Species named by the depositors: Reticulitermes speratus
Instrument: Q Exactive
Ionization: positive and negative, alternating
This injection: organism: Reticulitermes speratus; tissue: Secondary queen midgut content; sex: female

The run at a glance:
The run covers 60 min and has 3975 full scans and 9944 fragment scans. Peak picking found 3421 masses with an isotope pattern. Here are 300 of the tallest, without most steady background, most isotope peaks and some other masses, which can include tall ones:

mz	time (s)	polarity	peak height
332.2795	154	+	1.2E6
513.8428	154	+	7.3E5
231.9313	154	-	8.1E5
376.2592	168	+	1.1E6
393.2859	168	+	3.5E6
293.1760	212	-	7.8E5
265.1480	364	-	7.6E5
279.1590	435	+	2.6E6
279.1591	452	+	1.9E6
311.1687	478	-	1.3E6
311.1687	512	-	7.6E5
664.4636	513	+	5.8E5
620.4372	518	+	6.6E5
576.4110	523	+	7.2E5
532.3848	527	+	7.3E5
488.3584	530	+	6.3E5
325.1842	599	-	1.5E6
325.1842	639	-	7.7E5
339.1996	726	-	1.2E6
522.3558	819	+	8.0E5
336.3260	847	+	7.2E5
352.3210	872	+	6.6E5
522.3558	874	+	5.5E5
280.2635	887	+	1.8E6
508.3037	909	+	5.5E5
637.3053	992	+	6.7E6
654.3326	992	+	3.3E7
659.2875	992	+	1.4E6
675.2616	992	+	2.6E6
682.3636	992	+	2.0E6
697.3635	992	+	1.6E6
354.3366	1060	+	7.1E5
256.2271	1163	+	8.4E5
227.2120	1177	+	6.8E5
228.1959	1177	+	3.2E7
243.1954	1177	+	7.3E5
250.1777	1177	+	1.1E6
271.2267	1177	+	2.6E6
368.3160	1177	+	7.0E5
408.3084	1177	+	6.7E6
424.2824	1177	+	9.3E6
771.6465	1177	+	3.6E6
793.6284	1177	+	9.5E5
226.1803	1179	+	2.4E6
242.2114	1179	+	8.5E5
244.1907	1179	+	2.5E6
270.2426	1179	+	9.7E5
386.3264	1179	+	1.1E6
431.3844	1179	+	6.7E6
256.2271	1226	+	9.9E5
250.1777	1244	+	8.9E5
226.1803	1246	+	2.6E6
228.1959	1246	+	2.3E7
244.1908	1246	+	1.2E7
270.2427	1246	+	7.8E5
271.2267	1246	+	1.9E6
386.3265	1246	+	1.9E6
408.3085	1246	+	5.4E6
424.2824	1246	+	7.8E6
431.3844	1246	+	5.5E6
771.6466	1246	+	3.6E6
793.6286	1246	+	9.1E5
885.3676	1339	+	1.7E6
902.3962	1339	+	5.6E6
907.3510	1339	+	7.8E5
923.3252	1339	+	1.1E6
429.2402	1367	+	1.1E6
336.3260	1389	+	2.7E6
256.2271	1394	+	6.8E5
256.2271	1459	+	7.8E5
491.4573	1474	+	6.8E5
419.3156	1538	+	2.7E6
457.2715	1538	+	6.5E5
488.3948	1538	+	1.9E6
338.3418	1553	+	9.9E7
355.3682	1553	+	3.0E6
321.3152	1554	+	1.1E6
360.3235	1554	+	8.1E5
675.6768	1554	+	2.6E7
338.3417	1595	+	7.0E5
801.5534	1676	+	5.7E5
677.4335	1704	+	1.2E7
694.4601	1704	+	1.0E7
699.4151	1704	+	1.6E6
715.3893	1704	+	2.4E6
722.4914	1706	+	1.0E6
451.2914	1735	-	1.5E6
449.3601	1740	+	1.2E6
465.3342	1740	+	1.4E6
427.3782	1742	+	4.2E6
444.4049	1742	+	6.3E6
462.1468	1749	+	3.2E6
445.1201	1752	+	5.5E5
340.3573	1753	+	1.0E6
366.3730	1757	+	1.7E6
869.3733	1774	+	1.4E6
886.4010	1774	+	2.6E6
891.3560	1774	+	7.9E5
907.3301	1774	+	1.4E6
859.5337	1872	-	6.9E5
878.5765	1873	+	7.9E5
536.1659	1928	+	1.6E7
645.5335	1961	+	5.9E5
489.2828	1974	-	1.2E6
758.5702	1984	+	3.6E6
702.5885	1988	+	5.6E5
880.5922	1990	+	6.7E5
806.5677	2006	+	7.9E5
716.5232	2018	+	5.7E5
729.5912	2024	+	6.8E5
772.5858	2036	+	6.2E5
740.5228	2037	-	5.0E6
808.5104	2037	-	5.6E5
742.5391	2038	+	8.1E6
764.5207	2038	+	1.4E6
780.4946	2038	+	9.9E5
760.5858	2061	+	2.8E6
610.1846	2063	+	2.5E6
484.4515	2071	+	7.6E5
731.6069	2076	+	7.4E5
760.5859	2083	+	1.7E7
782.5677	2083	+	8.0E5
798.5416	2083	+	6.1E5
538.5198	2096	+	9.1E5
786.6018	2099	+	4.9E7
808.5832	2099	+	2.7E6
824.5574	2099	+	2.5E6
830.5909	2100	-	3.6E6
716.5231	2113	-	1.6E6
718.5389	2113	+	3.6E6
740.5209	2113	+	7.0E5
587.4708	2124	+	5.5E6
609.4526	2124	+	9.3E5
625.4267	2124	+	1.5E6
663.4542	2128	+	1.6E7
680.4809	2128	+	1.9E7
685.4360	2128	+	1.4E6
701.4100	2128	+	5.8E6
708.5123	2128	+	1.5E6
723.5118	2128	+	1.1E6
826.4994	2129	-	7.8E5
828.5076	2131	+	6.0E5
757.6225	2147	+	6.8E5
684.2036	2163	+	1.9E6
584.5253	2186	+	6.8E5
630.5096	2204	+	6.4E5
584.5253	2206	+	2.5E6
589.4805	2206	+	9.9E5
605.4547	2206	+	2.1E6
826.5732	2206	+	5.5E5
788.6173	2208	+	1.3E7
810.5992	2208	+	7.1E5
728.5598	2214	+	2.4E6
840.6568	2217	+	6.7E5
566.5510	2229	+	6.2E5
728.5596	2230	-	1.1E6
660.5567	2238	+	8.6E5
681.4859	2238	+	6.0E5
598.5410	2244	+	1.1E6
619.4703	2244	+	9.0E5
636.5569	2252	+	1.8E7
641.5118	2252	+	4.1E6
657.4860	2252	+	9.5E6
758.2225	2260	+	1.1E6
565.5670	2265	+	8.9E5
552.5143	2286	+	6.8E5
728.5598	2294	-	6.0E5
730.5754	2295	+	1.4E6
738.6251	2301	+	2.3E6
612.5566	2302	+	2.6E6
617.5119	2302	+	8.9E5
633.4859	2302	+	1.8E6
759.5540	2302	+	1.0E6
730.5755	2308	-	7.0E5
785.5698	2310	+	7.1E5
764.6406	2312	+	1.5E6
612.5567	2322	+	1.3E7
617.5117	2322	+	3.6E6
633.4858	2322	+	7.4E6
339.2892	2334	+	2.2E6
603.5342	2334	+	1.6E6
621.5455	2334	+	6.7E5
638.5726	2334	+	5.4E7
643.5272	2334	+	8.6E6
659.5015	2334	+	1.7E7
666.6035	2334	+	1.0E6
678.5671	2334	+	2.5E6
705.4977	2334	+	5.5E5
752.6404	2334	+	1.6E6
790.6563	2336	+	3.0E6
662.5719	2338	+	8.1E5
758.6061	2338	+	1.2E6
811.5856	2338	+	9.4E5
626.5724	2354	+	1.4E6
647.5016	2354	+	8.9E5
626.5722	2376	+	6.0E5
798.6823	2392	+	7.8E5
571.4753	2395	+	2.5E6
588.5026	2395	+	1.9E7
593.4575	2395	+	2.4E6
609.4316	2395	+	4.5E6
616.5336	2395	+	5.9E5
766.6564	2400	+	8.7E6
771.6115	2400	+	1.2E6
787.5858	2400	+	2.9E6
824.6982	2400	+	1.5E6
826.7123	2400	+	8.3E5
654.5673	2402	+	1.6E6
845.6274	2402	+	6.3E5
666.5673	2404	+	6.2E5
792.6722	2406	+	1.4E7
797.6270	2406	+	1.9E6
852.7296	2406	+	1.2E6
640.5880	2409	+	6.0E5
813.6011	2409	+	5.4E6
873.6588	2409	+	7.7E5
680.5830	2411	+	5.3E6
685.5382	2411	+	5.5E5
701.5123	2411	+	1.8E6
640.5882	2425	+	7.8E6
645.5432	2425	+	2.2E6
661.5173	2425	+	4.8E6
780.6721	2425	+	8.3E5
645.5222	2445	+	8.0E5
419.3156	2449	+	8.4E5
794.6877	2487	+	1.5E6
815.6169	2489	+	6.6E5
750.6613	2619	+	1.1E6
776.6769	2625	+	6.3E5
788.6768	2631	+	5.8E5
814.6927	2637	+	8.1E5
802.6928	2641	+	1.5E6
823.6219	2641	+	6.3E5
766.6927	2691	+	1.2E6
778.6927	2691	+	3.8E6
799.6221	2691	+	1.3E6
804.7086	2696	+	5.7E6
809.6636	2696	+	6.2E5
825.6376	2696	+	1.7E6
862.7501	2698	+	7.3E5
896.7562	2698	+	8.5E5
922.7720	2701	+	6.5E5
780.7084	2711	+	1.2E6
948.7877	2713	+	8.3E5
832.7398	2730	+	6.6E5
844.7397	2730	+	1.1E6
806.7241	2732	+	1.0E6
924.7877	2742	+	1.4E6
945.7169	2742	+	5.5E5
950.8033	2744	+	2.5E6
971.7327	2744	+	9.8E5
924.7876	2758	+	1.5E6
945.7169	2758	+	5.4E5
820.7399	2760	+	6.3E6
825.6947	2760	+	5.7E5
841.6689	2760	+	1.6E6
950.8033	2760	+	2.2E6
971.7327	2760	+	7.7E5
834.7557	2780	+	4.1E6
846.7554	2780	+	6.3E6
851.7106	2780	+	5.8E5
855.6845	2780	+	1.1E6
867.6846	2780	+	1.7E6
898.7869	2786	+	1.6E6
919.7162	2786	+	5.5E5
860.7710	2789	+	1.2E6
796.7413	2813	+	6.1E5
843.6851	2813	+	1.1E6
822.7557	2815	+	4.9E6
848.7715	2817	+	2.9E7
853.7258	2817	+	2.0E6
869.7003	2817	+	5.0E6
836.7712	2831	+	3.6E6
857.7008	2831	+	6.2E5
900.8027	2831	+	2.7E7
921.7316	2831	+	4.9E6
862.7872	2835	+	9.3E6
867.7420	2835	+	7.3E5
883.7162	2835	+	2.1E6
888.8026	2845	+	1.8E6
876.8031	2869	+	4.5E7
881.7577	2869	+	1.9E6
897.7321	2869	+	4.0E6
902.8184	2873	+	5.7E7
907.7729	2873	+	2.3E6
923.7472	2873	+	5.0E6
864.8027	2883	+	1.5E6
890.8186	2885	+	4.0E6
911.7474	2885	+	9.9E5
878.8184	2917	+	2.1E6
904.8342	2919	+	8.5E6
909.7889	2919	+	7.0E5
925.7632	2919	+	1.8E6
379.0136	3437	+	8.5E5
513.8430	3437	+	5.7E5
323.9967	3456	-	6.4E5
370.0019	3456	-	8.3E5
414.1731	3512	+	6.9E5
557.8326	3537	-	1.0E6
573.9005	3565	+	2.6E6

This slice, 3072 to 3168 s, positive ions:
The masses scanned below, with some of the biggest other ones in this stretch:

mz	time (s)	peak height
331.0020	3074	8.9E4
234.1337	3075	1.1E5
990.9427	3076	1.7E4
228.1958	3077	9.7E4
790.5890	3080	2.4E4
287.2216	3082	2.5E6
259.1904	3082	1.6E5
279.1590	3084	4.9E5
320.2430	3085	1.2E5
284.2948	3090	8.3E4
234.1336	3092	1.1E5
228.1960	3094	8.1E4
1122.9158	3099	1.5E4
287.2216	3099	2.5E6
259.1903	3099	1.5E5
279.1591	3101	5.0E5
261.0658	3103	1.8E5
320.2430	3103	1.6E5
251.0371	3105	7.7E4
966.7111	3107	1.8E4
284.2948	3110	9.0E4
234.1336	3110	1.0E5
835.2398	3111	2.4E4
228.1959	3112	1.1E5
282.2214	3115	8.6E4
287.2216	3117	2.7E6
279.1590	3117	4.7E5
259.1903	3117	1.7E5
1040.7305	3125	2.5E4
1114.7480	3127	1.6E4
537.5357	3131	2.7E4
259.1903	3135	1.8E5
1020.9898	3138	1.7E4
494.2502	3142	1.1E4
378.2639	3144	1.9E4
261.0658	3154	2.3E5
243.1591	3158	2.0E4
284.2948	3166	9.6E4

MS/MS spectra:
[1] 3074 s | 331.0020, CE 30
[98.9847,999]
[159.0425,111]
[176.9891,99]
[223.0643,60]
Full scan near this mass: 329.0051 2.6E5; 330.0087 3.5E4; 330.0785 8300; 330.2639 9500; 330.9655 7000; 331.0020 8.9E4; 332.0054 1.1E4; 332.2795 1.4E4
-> Reads as inorganic or metal-containing ion. Confidence 0.80.

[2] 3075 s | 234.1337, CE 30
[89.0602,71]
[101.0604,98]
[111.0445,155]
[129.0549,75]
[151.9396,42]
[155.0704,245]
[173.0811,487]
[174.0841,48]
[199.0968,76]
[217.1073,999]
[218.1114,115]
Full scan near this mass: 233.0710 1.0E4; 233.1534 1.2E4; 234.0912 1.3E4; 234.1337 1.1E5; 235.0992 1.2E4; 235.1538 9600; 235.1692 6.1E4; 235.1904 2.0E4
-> Ion formula C10H20NO5+; adduct and structure open. Confidence 1.00.
Peak assignments:
m/z 89.0602 C4H9O2+
m/z 101.0604 C5H9O2+
m/z 111.0445 C6H7O2+
m/z 129.0549 C6H9O3+
m/z 155.0704 C8H11O3+
m/z 173.0811 C8H13O4+ loss of C2H7NO
m/z 199.0968 C10H15O4+ loss of H2O + NH3
m/z 217.1073 C10H17O5+ loss of NH3

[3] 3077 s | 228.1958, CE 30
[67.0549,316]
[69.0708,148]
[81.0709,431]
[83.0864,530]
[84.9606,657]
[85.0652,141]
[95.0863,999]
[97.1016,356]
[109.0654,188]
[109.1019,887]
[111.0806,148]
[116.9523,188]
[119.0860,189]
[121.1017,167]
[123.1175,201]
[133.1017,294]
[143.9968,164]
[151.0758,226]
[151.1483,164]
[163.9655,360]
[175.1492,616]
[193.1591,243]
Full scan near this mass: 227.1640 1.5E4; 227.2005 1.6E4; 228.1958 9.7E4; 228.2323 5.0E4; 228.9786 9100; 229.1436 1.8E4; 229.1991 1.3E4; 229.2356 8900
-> Ion C13H26NO2+, likely [M+NH4]+ of C13H22O2; structure open. Confidence 0.91.
Peak assignments:
m/z 67.0549 C5H7+
m/z 69.0708 C5H9+
m/z 81.0709 C6H9+
m/z 83.0864 C6H11+
m/z 85.0652 C5H9O+
m/z 95.0863 C7H11+
m/z 97.1016 C7H13+
m/z 109.0654 C7H9O+
m/z 109.1019 C8H13+
m/z 111.0806 C7H11O+
m/z 119.0860 C9H11+
m/z 121.1017 C9H13+
m/z 123.1175 C9H15+
m/z 133.1017 C10H13+
m/z 151.1483 C11H19+ loss of C2H7NO2
m/z 175.1492 C13H19+ loss of 2 H2O + NH3
m/z 193.1591 C13H21O+ loss of H2O + NH3

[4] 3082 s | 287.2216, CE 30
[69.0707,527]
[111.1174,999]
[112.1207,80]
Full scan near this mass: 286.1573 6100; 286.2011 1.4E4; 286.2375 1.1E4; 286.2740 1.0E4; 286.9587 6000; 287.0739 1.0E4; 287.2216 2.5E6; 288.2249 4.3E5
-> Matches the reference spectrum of 2,2,4-Trimethyl-1,3-pentadienol diisobutyrate. Formula C16H30O4, ion [M+H]+, structure CC(C)C(=O)OCC(C)(C)C(OC(=O)C(C)C)C(C)C.
Peak assignments:
m/z 69.0707 C5H9+
m/z 111.1174 C8H15+

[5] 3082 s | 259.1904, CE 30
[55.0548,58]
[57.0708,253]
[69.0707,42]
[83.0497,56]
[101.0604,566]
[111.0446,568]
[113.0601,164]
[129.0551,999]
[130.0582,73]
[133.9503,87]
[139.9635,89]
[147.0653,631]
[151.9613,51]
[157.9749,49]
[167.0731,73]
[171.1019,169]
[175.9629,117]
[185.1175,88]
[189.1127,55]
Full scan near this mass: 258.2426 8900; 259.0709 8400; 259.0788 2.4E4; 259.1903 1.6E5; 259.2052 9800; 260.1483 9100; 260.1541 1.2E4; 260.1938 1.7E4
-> Ion C14H27O4+, likely [M+H]+ of C14H26O4; structure open. Confidence 1.00.
Peak assignments:
m/z 55.0548 C4H7+
m/z 57.0708 C4H9+
m/z 69.0707 C5H9+
m/z 83.0497 C5H7O+
m/z 101.0604 C5H9O2+
m/z 111.0446 C6H7O2+
m/z 113.0601 C6H9O2+
m/z 129.0551 C6H9O3+
m/z 147.0653 C6H11O4+
m/z 171.1019 C9H15O3+ loss of C5H12O
m/z 185.1175 C10H17O3+ loss of C4H10O
m/z 189.1127 C9H17O4+ loss of C5H10
Possible structures for C14H26O4 [M+H]+ (probability):
Diisobutyl adipate, CC(C)COC(=O)CCCCC(=O)OCC(C)C: 49%
dibutyladipate, CCCCOC(=O)CCCCC(=O)OCCCC: 13%
none of these: 38%

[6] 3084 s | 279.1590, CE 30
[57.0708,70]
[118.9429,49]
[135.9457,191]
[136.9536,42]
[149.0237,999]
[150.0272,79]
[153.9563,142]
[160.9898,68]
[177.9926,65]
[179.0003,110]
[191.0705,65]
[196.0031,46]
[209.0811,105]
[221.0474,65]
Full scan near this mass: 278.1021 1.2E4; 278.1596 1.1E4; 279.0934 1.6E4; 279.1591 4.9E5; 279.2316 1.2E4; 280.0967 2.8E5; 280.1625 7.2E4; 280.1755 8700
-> Ion C16H23O4+, likely [M+H]+ of C16H22O4; structure open. Confidence 1.00.
Peak assignments:
m/z 57.0708 C4H9+
m/z 149.0237 C8H5O3+
m/z 191.0705 C11H11O3+ loss of C5H12O
m/z 209.0811 C11H13O4+ loss of C5H10

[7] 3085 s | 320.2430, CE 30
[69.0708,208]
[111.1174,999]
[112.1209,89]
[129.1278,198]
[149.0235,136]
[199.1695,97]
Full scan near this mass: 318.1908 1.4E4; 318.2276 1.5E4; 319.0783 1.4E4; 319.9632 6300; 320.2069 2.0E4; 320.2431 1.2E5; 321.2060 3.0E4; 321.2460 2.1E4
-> Ion C16H34NO5+, likely [M+NH4]+ of C16H30O5; structure open. Confidence 0.95.
Peak assignments:
m/z 69.0708 C5H9+
m/z 111.1174 C8H15+
m/z 129.1278 C8H17O+
m/z 199.1695 C12H23O2+

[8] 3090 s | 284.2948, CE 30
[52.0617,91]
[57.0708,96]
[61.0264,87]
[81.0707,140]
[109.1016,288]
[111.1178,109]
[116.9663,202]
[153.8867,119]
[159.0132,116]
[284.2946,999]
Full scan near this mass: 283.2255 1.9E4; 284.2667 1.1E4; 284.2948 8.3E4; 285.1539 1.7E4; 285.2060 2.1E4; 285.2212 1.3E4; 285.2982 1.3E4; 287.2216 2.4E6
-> Ion formula C18H38NO+; adduct and structure open. Confidence 1.00.
Peak assignments:
m/z 57.0708 C4H9+
m/z 81.0707 C6H9+
m/z 109.1016 C8H13+
m/z 111.1178 C8H15+
m/z 284.2946 C18H38NO+ precursor

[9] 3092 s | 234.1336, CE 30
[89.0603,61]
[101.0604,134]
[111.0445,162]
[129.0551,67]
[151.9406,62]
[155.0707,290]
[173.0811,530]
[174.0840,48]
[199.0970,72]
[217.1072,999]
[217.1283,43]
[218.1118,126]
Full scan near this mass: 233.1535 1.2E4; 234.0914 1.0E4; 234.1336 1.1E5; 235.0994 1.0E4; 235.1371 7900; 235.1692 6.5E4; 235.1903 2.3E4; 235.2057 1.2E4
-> Ion formula C10H20NO5+; adduct and structure open. Confidence 1.00.
Peak assignments:
m/z 89.0603 C4H9O2+
m/z 101.0604 C5H9O2+
m/z 111.0445 C6H7O2+
m/z 129.0551 C6H9O3+
m/z 155.0707 C8H11O3+
m/z 173.0811 C8H13O4+ loss of C2H7NO
m/z 199.0970 C10H15O4+ loss of H2O + NH3
m/z 217.1072 C10H17O5+ loss of NH3

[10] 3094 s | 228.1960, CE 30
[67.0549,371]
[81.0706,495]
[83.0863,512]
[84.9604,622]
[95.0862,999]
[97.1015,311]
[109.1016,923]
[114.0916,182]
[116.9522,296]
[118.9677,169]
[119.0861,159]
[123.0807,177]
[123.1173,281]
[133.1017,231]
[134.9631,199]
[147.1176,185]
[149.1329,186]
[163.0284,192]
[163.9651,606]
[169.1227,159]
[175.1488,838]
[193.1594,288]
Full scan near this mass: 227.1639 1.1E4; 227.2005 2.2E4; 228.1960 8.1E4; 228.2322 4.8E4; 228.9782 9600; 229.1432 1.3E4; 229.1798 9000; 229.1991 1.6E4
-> Ion formula C13H26NO2+; adduct and structure open. Confidence 0.97.
Peak assignments:
m/z 67.0549 C5H7+
m/z 81.0706 C6H9+
m/z 83.0863 C6H11+
m/z 95.0862 C7H11+
m/z 97.1015 C7H13+
m/z 109.1016 C8H13+
m/z 114.0916 C6H12NO+
m/z 119.0861 C9H11+
m/z 123.0807 C8H11O+
m/z 123.1173 C9H15+
m/z 133.1017 C10H13+
m/z 147.1176 C11H15+
m/z 149.1329 C11H17+
m/z 169.1227 C10H17O2+ loss of C3H9N
m/z 175.1488 C13H19+ loss of 2 H2O + NH3
m/z 193.1594 C13H21O+ loss of H2O + NH3

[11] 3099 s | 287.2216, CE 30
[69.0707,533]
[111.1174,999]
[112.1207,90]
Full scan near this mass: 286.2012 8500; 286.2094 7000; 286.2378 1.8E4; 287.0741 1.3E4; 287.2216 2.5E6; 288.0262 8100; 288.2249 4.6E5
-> Level 2: 2,2,4-Trimethyl-1,3-pentadienol diisobutyrate | C16H30O4 | [M+H]+ | CC(C)C(=O)OCC(C)(C)C(OC(=O)C(C)C)C(C)C.
Peak assignments:
m/z 69.0707 C5H9+
m/z 111.1174 C8H15+

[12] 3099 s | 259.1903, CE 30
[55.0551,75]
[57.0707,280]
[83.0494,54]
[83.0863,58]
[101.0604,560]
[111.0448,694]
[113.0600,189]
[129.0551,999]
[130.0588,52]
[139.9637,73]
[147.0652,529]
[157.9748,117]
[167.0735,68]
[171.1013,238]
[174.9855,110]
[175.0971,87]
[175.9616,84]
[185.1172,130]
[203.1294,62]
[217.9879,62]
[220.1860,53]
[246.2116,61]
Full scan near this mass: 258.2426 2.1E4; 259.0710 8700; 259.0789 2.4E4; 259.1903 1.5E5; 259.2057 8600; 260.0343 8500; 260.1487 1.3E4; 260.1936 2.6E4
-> Ion C14H27O4+, likely [M+H]+ of C14H26O4; structure open. Confidence 0.99.
Peak assignments:
m/z 55.0551 C4H7+
m/z 57.0707 C4H9+
m/z 83.0494 C5H7O+
m/z 83.0863 C6H11+
m/z 101.0604 C5H9O2+
m/z 111.0448 C6H7O2+
m/z 113.0600 C6H9O2+
m/z 129.0551 C6H9O3+
m/z 147.0652 C6H11O4+
m/z 171.1013 C9H15O3+ loss of C5H12O
m/z 175.0971 C8H15O4+ loss of C6H12
m/z 185.1172 C10H17O3+ loss of C4H10O
m/z 203.1294 C10H19O4+ loss of C4H8
Possible structures for C14H26O4 [M+H]+ (probability):
Diisobutyl adipate, CC(C)COC(=O)CCCCC(=O)OCC(C)C: 49%
dibutyladipate, CCCCOC(=O)CCCCC(=O)OCCCC: 13%
none of these: 38%

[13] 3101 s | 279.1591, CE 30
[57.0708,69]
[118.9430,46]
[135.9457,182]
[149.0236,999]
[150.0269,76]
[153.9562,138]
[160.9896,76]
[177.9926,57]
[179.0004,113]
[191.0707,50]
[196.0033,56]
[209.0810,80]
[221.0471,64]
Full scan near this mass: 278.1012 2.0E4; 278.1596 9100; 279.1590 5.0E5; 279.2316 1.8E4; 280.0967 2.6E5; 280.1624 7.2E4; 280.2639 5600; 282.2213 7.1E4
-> Ion C16H23O4+, likely [M+H]+ of C16H22O4; structure open. Confidence 1.00.
Peak assignments:
m/z 57.0708 C4H9+
m/z 149.0236 C8H5O3+
m/z 191.0707 C11H11O3+ loss of C5H12O
m/z 209.0810 C11H13O4+ loss of C5H10

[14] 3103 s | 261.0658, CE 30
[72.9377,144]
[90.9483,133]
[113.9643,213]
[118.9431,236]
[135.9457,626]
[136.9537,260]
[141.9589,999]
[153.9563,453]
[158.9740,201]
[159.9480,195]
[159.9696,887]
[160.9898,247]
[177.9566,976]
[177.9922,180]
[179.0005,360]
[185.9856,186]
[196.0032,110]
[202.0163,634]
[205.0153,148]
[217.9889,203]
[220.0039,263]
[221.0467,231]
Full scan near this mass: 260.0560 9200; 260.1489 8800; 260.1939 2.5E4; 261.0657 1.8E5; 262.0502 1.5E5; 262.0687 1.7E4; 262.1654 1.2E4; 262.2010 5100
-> Probably not a sample metabolite as such: iron adduct ion, FeC9H19NO4+. Confidence 0.83.

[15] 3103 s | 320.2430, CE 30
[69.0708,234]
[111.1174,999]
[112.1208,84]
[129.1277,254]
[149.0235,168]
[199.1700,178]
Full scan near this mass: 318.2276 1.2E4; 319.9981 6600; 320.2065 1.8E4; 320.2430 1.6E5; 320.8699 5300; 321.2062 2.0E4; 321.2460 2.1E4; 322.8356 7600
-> Ion C16H34NO5+, likely [M+NH4]+ of C16H30O5; structure open. Confidence 0.96.
Peak assignments:
m/z 69.0708 C5H9+
m/z 111.1174 C8H15+
m/z 129.1277 C8H17O+
m/z 199.1700 C12H23O2+

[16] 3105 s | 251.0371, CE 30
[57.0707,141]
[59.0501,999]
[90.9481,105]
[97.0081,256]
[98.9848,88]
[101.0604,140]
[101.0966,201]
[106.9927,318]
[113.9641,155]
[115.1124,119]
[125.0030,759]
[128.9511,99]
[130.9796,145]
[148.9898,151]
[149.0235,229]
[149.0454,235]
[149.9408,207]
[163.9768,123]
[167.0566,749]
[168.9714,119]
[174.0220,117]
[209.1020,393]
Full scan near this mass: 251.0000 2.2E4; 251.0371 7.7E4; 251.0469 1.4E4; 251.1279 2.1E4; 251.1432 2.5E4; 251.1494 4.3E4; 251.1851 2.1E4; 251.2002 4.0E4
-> Unknown. The spectrum may be mixed.

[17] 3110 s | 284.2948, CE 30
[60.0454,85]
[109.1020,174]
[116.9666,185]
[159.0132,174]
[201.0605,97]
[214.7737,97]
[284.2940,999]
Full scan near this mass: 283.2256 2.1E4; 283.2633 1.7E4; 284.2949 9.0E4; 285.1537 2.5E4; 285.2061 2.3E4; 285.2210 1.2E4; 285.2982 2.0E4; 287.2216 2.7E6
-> Tentative composition C18H38NO+. A better scan would help confirm this.

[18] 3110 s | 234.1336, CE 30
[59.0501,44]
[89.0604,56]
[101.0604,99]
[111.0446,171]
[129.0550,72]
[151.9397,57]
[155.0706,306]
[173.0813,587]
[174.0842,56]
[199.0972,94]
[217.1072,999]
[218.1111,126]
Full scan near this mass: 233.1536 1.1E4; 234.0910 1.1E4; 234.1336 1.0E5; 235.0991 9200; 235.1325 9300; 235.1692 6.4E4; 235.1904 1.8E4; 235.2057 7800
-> Ion formula C10H20NO5+; adduct and structure open. Confidence 1.00.
Peak assignments:
m/z 59.0501 C3H7O+
m/z 89.0604 C4H9O2+
m/z 101.0604 C5H9O2+
m/z 111.0446 C6H7O2+
m/z 129.0550 C6H9O3+
m/z 155.0706 C8H11O3+
m/z 173.0813 C8H13O4+ loss of C2H7NO
m/z 199.0972 C10H15O4+ loss of H2O + NH3
m/z 217.1072 C10H17O5+ loss of NH3

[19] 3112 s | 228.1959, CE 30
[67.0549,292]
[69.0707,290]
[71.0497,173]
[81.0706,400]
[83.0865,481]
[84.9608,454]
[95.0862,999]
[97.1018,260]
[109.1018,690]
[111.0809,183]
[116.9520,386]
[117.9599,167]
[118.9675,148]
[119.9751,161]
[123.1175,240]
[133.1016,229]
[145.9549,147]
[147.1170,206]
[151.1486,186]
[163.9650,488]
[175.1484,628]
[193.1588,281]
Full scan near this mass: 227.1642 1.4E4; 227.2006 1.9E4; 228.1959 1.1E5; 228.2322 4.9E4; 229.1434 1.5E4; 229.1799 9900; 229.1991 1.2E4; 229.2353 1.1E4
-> Ion formula C13H26NO2+; adduct and structure open. Confidence 0.99.
Peak assignments:
m/z 67.0549 C5H7+
m/z 69.0707 C5H9+
m/z 71.0497 C4H7O+
m/z 81.0706 C6H9+
m/z 83.0865 C6H11+
m/z 95.0862 C7H11+
m/z 97.1018 C7H13+
m/z 109.1018 C8H13+
m/z 111.0809 C7H11O+
m/z 123.1175 C9H15+
m/z 133.1016 C10H13+
m/z 147.1170 C11H15+
m/z 151.1486 C11H19+ loss of C2H7NO2
m/z 175.1484 C13H19+ loss of 2 H2O + NH3
m/z 193.1588 C13H21O+ loss of H2O + NH3

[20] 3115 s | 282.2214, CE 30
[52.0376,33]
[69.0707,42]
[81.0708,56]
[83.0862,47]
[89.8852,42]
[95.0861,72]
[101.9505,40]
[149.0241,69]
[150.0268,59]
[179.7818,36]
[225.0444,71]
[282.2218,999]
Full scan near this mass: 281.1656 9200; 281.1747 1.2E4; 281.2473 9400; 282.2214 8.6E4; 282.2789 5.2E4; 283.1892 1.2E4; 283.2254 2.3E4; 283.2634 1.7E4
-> Tentative composition C20H28N+. The call may need more than this one scan.

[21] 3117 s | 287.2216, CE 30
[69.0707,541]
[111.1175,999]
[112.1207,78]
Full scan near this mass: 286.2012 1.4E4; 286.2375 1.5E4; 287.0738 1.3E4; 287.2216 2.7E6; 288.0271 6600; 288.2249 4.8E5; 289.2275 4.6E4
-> Level 2: 2,2,4-Trimethyl-1,3-pentadienol diisobutyrate | C16H30O4 | [M+H]+ | CC(C)C(=O)OCC(C)(C)C(OC(=O)C(C)C)C(C)C.
Peak assignments:
m/z 69.0707 C5H9+
m/z 111.1175 C8H15+

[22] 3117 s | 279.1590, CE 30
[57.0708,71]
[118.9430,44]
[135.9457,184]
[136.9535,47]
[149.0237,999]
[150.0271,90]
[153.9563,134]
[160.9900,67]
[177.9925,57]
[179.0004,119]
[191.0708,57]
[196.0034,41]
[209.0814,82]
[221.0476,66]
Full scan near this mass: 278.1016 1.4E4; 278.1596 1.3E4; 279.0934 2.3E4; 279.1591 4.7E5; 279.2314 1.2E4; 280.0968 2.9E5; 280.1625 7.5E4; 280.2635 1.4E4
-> Ion C16H23O4+, likely [M+H]+ of C16H22O4; structure open. Confidence 1.00.
Peak assignments:
m/z 57.0708 C4H9+
m/z 149.0237 C8H5O3+
m/z 191.0708 C11H11O3+ loss of C5H12O
m/z 209.0814 C11H13O4+ loss of C5H10

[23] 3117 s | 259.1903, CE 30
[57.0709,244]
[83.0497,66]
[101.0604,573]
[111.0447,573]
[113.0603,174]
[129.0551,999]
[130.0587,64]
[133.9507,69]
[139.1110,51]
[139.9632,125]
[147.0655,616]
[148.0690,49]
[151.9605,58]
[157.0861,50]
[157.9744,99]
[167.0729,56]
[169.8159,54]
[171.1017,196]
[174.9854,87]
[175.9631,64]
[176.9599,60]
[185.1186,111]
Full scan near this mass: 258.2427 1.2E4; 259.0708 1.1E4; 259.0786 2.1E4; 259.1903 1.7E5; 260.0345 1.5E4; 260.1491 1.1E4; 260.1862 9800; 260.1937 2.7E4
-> Ion C14H27O4+, likely [M+H]+ of C14H26O4; structure open. Confidence 0.99.
Peak assignments:
m/z 57.0709 C4H9+
m/z 83.0497 C5H7O+
m/z 101.0604 C5H9O2+
m/z 111.0447 C6H7O2+
m/z 113.0603 C6H9O2+
m/z 129.0551 C6H9O3+
m/z 147.0655 C6H11O4+
m/z 157.0861 C8H13O3+
m/z 171.1017 C9H15O3+ loss of C5H12O
m/z 185.1186 C10H17O3+ loss of C4H10O
Possible structures for C14H26O4 [M+H]+ (probability):
Diisobutyl adipate, CC(C)COC(=O)CCCCC(=O)OCC(C)C: 49%
dibutyladipate, CCCCOC(=O)CCCCC(=O)OCCCC: 13%
none of these: 38%

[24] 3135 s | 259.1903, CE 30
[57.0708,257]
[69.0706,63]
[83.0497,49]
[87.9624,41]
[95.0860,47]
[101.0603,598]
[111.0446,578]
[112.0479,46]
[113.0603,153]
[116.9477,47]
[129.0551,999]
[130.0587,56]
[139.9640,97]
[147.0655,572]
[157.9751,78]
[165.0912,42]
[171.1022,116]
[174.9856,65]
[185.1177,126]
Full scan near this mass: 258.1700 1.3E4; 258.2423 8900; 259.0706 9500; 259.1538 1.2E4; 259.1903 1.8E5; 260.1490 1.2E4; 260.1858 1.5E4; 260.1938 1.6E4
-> Level 3: C14H26O4 | [M+H]+ | dibutyladipate or isomer | CCCCOC(=O)CCCCC(=O)OCCCC.
Peak assignments:
m/z 57.0708 C4H9+
m/z 69.0706 C5H9+
m/z 83.0497 C5H7O+
m/z 101.0603 C5H9O2+
m/z 111.0446 C6H7O2+
m/z 129.0551 C6H9O3+
m/z 147.0655 C6H11O4+
m/z 185.1177 C10H17O3+ loss of C4H10O

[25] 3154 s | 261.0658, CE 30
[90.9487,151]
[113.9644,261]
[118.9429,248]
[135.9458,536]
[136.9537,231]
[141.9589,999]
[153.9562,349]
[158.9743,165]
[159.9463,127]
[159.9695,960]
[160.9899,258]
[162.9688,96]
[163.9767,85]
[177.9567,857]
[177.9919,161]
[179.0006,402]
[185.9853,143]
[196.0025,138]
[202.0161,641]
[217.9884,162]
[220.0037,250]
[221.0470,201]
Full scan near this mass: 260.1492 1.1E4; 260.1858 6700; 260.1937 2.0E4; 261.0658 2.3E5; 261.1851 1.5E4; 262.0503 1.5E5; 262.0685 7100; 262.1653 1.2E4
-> Probably not a sample metabolite as such: iron adduct ion, FeC9H19NO4+. Confidence 0.83.

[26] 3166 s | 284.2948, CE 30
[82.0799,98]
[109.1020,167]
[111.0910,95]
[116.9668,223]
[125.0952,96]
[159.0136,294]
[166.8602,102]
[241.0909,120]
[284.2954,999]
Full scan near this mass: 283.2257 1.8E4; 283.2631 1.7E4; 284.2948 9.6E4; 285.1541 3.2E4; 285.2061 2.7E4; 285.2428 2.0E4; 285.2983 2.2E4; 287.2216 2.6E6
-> Tentative composition C18H38NO+.

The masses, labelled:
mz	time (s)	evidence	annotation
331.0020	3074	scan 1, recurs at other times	probably an inorganic or metal-containing ion (perhaps background, or a peak's tail)
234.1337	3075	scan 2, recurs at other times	C10H20NO5+ (perhaps background, or a peak's tail)
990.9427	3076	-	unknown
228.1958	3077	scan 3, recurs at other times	probably C13H22O2 [M+NH4]+ (perhaps background, or a peak's tail)
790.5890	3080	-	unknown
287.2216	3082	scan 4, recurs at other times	putatively 2,2,4-Trimethyl-1,3-pentadienol diisobutyrate, C16H30O4 [M+H]+, usually a lab contaminant (perhaps background, or a peak's tail)
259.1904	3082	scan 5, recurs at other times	probably C14H26O4 [M+H]+ (perhaps background, or a peak's tail)
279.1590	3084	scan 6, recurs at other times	probably C16H22O4 [M+H]+ (perhaps background, or a peak's tail)
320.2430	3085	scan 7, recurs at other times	probably C16H30O5 [M+NH4]+ (perhaps background, or a peak's tail)
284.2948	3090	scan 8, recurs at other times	C18H38NO+ (perhaps background, or a peak's tail)
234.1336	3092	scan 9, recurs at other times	C10H20NO5+ (perhaps background, or a peak's tail)
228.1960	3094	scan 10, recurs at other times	C13H26NO2+ (perhaps background, or a peak's tail)
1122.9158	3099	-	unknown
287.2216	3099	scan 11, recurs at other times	putatively 2,2,4-Trimethyl-1,3-pentadienol diisobutyrate, C16H30O4 [M+H]+, usually a lab contaminant (perhaps background, or a peak's tail)
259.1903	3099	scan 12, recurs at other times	probably C14H26O4 [M+H]+ (perhaps background, or a peak's tail)
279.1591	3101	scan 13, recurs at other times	probably C16H22O4 [M+H]+ (perhaps background, or a peak's tail)
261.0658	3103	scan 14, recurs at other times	probably an iron adduct ion (perhaps background, or a peak's tail)
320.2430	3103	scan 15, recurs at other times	probably C16H30O5 [M+NH4]+ (perhaps background, or a peak's tail)
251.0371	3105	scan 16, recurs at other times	unknown (perhaps background, or a peak's tail)
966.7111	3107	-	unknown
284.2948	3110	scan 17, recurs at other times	tentatively C18H38NO+ (perhaps background, or a peak's tail)
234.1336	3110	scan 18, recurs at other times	C10H20NO5+ (perhaps background, or a peak's tail)
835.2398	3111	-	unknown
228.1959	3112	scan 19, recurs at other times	C13H26NO2+ (perhaps background, or a peak's tail)
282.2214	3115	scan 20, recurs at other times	tentatively C20H28N+ (perhaps background, or a peak's tail)
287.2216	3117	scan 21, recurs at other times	putatively 2,2,4-Trimethyl-1,3-pentadienol diisobutyrate, C16H30O4 [M+H]+, usually a lab contaminant (perhaps background, or a peak's tail)
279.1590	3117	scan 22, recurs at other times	probably C16H22O4 [M+H]+ (perhaps background, or a peak's tail)
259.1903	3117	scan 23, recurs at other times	probably C14H26O4 [M+H]+ (perhaps background, or a peak's tail)
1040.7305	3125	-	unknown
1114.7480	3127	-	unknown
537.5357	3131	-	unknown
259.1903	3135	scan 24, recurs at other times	tentatively dibutyladipate or an isomer, C14H26O4 [M+H]+, usually a lab contaminant (perhaps background, or a peak's tail)
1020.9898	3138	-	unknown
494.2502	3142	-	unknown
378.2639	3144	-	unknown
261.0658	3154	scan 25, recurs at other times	probably an iron adduct ion (perhaps background, or a peak's tail)
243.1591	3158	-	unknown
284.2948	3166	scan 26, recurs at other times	tentatively C18H38NO+ (perhaps background, or a peak's tail)